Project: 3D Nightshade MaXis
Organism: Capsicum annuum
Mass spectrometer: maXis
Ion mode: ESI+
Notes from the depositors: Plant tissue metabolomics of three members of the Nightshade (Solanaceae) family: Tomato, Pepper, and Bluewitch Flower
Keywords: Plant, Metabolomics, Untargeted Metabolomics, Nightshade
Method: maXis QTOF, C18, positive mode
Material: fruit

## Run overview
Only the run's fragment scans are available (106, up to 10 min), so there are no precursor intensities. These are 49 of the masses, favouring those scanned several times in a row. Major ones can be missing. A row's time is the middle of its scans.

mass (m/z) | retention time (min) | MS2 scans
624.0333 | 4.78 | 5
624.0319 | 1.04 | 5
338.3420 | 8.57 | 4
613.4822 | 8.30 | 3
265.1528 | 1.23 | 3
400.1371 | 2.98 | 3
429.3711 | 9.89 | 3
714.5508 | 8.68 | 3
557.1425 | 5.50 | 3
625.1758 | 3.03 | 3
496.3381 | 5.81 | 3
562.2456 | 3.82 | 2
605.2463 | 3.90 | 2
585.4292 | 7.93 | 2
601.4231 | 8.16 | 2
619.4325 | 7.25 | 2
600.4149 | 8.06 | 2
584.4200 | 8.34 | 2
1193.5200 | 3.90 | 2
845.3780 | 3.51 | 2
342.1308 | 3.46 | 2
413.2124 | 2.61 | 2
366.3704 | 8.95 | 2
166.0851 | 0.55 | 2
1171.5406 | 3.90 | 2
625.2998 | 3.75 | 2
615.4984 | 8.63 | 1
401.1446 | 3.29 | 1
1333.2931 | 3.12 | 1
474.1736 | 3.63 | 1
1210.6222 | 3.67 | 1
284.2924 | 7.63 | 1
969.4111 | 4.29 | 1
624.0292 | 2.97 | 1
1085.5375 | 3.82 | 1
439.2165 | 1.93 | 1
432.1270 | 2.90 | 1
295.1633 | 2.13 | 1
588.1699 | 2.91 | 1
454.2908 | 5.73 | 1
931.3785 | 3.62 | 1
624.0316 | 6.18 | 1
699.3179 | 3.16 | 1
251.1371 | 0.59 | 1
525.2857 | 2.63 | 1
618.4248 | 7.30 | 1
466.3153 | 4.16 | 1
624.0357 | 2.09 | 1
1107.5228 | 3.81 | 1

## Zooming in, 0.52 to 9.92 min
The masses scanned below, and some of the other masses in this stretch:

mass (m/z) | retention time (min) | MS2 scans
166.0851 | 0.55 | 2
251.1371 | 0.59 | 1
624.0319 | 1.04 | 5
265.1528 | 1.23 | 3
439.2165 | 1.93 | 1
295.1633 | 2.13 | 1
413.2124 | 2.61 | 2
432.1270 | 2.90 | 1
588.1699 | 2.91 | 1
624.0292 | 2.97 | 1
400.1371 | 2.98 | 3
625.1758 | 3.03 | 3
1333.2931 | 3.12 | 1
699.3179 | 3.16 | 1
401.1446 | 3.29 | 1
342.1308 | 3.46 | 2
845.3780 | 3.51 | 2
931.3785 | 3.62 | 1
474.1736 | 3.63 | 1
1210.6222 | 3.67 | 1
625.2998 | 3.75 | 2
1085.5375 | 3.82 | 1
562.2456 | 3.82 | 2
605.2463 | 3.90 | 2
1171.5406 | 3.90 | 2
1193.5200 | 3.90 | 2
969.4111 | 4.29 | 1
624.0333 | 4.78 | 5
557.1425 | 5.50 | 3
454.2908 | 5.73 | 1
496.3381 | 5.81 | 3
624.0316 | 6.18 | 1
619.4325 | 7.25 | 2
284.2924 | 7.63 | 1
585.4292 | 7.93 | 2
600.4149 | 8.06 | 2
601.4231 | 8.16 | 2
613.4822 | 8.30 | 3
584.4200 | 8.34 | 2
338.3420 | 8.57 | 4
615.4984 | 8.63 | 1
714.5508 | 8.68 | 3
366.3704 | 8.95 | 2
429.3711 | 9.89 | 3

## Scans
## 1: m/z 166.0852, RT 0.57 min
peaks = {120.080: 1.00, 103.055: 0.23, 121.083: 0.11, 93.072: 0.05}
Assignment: Phenylalanine, NC(Cc1ccccc1)C(=O)O; C9H11NO2, [M+H]+. No standard was run. (p = 0.94).
Assigned peaks:
  103.055: C8H7+
  120.080: C8H10N+ phenylalanine immonium
Candidates for C9H11NO2 [M+H]+, with the chance of each:
  0.94 Phenylalanine, NC(Cc1ccccc1)C(=O)O
  0.06 something else

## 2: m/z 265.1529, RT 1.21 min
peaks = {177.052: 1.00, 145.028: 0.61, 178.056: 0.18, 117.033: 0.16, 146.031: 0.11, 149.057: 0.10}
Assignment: [M+H]+ of Feruloylputrescine (C14H20N2O3); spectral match. COc1cc(C=CC(=O)NCCCCN)ccc1O.
Assigned peaks:
  117.033: C8H5O+
  145.028: C9H5O2+
  177.052: C10H9O3+ feruloyl acylium

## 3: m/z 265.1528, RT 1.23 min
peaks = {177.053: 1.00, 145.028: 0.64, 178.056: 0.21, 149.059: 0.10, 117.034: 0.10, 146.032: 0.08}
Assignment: [M+H]+ of Feruloylputrescine (C14H20N2O3); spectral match. COc1cc(C=CC(=O)NCCCCN)ccc1O.
Assigned peaks:
  117.034: C8H5O+
  145.028: C9H5O2+
  149.059: C9H9O2+
  177.053: C10H9O3+ feruloyl acylium

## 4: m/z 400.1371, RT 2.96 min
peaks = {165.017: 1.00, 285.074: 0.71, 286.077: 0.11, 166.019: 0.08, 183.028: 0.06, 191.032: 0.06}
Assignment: Ion formula C21H22NO7+; adduct and structure open. (p = 0.96).
Assigned peaks:
  165.017: C8H5O4+
  183.028: C8H7O5+
  191.032: C10H7O4+
  285.074: C16H13O5+

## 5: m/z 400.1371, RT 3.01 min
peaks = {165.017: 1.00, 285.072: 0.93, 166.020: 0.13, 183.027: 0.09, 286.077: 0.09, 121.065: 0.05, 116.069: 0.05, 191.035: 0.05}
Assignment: Ion formula C21H22NO7+; adduct and structure open. (p = 0.96).
Assigned peaks:
  116.069: C5H10NO2+
  121.065: C8H9O+
  165.017: C8H5O4+
  183.027: C8H7O5+
  285.072: C16H13O5+

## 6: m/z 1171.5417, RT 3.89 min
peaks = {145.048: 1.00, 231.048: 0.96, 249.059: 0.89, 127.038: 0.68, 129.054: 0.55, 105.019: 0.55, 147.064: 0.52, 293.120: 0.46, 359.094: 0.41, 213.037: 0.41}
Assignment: Ion formula C53H87O28+; adduct and structure open. (p = 0.91). Class: Prenol lipids.
Assigned peaks:
  105.019: C3H5O4+
  127.038: C6H7O3+
  129.054: C6H9O3+
  145.048: C6H9O4+
  147.064: C6H11O4+
  213.037: C9H9O6+
  231.048: C9H11O7+
  249.059: C9H13O8+
  293.120: C12H21O8+
  359.094: C15H19O10+

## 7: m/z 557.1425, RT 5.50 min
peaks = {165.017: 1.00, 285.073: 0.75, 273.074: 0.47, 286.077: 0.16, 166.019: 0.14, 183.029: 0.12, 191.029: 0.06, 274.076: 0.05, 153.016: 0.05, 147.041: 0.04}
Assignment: Ion formula C31H25O10+; adduct and structure open. (p = 0.95).
Assigned peaks:
  153.016: C7H5O4+
  165.017: C8H5O4+
  183.029: C8H7O5+
  273.074: C15H13O5+
  285.073: C16H13O5+

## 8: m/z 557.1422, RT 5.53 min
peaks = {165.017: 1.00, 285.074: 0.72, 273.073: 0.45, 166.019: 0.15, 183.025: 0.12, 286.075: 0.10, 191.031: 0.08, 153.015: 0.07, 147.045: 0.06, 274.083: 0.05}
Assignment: Ion formula C31H25O10+; adduct and structure open. (p = 0.95).
Assigned peaks:
  165.017: C8H5O4+
  273.073: C15H13O5+
  285.074: C16H13O5+

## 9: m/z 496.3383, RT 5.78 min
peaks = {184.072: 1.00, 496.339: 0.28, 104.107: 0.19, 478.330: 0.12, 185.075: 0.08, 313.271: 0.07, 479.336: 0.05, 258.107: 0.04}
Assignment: lysophosphatidylcholine; LPC 16:0; C24H50NO7P; [M+H]+.
Assigned peaks:
  104.107: C5H14NO+
  184.072: C5H15NO4P+
  313.271: C19H37O3+
  478.330: C24H49NO6P+
  496.339: C24H51NO7P+ (precursor)

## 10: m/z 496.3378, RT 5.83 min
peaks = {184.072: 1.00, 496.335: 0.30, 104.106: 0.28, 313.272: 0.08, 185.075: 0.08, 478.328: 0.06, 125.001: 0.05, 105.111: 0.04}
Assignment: Level 3: LPC 16:0 | C24H50NO7P | [M+H]+.
Assigned peaks:
  104.106: C5H14NO+
  184.072: C5H15NO4P+
  313.272: C19H37O3+
  478.328: C24H49NO6P+
  496.335: C24H51NO7P+ (precursor)

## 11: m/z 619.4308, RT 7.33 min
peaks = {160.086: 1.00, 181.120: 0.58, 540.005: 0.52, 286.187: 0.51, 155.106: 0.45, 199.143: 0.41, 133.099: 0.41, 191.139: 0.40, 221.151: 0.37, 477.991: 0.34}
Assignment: Ion formula C40H59O5+; adduct and structure open. A better scan would help confirm this. Some main peaks are unassigned, so the spectrum may be mixed.

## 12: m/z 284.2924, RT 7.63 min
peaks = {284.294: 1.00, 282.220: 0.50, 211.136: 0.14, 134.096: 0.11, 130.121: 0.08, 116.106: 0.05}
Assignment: Tentative composition C18H38NO+.

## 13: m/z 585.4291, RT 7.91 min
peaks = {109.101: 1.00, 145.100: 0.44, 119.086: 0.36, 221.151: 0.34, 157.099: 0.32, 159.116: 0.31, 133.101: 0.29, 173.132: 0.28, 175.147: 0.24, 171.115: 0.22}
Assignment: C40H57O3+; most likely C40H56O3 as [M+H]+. No structure assigned. (p = 0.82).
Assigned peaks:
  109.101: C8H13+
  119.086: C9H11+
  133.101: C10H13+
  145.100: C11H13+
  157.099: C12H13+
  159.116: C12H15+
  171.115: C13H15+
  173.132: C13H17+
  175.147: C13H19+
  221.151: C14H21O2+
Candidates for C40H56O3 [M+H]+, with the chance of each:
  0.24 Antheraxanthin, CC(C=CC=C(C)C=CC1=C(C)CC(O)CC1(C)C)=CC=CC=C(C)C=CC=C(C)C=CC12OC1(C)CC(O)CC2(C)C
  0.21 capsanthin, CC(C=CC=C(C)C=CC(=O)C1(C)CC(O)CC1(C)C)=CC=CC=C(C)C=CC=C(C)C=CC1=C(C)CC(O)CC1(C)C
  0.04 CC(=O)CCCC(C)(C)C(=O)C=CC(C)=CC=CC(C)=CC=CC=C(C)C=CC=C(C)C=CC12OC1(C)CCCC2(C)C
  0.51 something else

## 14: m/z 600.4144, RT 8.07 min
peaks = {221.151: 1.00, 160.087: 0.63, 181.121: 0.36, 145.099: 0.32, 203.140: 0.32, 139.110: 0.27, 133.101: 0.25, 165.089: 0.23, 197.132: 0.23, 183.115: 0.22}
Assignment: Low-mass fragments fit 133.101 C10H13+. No formula scored well. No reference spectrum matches.

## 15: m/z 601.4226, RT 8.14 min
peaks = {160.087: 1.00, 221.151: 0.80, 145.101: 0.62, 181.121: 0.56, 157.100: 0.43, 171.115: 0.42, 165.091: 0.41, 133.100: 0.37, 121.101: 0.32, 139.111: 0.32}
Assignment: Tentative composition C40H57O4+. (p = 0.79).
Assigned peaks:
  121.101: C9H13+
  133.100: C10H13+
  139.111: C9H15O+
  145.101: C11H13+
  157.100: C12H13+
  165.091: C10H13O2+
  171.115: C13H15+
  181.121: C11H17O2+
  221.151: C14H21O2+

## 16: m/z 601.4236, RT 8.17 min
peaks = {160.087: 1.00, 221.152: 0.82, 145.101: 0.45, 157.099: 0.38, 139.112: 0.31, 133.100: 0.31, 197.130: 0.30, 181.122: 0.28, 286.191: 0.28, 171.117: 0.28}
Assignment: Ion formula C40H57O4+; adduct and structure open. (p = 1.00).
Assigned peaks:
  133.100: C10H13+
  139.112: C9H15O+
  145.101: C11H13+
  157.099: C12H13+
  171.117: C13H15+
  181.122: C11H17O2+
  221.152: C14H21O2+

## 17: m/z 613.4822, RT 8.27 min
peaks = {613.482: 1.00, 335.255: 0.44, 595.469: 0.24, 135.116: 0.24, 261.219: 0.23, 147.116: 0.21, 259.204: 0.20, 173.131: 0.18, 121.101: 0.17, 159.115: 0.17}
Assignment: C39H65O5+; most likely C39H64O5 as [M+H]+. No structure assigned. (p = 0.93).
Assigned peaks:
  121.101: C9H13+
  135.116: C10H15+
  147.116: C11H15+
  159.115: C12H15+
  173.131: C13H17+
  259.204: C18H27O+
  261.219: C18H29O+
  335.255: C21H35O3+
  595.469: C39H63O4+
  613.482: C39H65O5+ (precursor)

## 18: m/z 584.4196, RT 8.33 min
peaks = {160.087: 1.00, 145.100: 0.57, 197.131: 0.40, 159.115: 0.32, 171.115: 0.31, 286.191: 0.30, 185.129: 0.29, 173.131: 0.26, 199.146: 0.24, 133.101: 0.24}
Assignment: Low-mass fragments fit 133.101 C10H13+. No formula scored well. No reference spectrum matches.

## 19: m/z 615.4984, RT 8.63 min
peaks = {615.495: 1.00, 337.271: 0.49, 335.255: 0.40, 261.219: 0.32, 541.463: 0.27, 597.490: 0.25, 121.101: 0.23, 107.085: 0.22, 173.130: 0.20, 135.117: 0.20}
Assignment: Tentative composition C39H67O5+.
Assigned peaks:
  107.085: C8H11+
  121.101: C9H13+
  135.117: C10H15+
  261.219: C18H29O+
  335.255: C21H35O3+
  337.271: C21H37O3+
  541.463: C36H61O3+
  615.495: C39H67O5+ (precursor)

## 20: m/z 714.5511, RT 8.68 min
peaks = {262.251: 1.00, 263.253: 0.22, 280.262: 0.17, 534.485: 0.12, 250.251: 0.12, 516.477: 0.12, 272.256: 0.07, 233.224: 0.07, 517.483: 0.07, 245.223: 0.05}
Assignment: Tentatively the lipid HexCer 34:2;O3 (C40H75NO9, [M+H]+). (p = 0.53).
Assigned peaks:
  233.224: C17H29+
  250.251: C17H32N+
  262.251: C18H32N+
  272.256: C16H34NO2+
  280.262: C18H34NO+
  516.477: C34H62NO2+
  534.485: C34H64NO3+

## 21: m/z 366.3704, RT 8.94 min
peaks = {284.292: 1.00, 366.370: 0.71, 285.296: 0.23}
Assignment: Likely N-cyclohexyloctadecanamide, CCCCCCCCCCCCCCCCCC(=O)NC1CCCCC1 or a close isomer (C24H47NO, [M+H]+). (p = 0.77).
Assigned peaks:
  284.292: C18H38NO+
  366.370: C24H48NO+ (precursor)

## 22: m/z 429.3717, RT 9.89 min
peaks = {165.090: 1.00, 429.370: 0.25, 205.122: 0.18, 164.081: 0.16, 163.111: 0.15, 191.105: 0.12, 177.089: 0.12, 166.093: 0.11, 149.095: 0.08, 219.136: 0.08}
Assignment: C29H49O2+; most likely C29H48O2 as [M+H]+. No structure assigned. (p = 0.73). Class: Prenol lipids.
Assigned peaks:
  149.095: C10H13O+
  163.111: C11H15O+
  165.090: C10H13O2+
  177.089: C11H13O2+
  191.105: C12H15O2+
  205.122: C13H17O2+
  219.136: C14H19O2+
  429.370: C29H49O2+ (precursor)

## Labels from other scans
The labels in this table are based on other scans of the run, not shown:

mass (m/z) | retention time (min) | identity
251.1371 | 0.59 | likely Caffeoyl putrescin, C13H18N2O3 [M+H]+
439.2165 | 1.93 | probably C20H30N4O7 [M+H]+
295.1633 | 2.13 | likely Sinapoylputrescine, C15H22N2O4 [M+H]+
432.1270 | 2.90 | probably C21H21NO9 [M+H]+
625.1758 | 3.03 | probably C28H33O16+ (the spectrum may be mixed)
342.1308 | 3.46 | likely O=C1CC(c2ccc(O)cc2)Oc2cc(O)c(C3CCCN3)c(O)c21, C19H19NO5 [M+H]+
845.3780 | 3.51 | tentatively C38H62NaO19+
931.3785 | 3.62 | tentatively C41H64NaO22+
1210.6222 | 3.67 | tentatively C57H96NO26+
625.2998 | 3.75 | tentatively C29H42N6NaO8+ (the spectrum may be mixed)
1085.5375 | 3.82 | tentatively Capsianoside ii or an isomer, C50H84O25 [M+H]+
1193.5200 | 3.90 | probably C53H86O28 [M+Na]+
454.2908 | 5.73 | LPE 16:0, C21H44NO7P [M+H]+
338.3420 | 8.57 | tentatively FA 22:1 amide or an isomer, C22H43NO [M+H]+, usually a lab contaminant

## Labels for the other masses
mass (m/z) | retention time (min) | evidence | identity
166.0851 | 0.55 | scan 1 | Phenylalanine, C9H11NO2 [M+H]+
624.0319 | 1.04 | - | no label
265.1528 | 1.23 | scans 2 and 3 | putatively Feruloylputrescine, C14H20N2O3 [M+H]+
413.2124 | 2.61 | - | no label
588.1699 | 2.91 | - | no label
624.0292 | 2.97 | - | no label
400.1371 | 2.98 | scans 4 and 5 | C21H22NO7+
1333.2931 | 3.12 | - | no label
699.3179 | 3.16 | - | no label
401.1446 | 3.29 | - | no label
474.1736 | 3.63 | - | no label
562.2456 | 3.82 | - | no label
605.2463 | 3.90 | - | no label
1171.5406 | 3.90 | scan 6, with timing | probably [M+H]+ of the molecule that gives 1193.5200 (C53H86O28)
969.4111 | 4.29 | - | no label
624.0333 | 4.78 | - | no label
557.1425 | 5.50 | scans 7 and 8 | C31H25O10+
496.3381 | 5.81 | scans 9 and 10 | LPC 16:0, C24H50NO7P [M+H]+
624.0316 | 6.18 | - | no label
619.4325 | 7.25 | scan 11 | probably C40H59O5+ (the spectrum may be mixed)
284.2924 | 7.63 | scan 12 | tentatively C18H38NO+
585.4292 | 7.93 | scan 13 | probably C40H56O3 [M+H]+
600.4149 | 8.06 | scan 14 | no label
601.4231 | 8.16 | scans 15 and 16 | tentatively C40H57O4+
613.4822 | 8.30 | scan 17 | probably C39H64O5 [M+H]+
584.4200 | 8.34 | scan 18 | no label
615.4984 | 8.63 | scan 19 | tentatively C39H67O5+
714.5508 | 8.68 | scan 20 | tentatively HexCer 34:2;O3, C40H75NO9 [M+H]+
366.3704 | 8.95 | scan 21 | likely N-cyclohexyloctadecanamide or an isomer, C24H47NO [M+H]+, usually a lab contaminant
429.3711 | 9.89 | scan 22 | probably C29H48O2 [M+H]+

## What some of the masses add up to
- At 3.90 min, 2 masses probably come from one molecule, C53H86O28: 1193.5200 [M+Na]+ and 1171.5406 [M+H]+.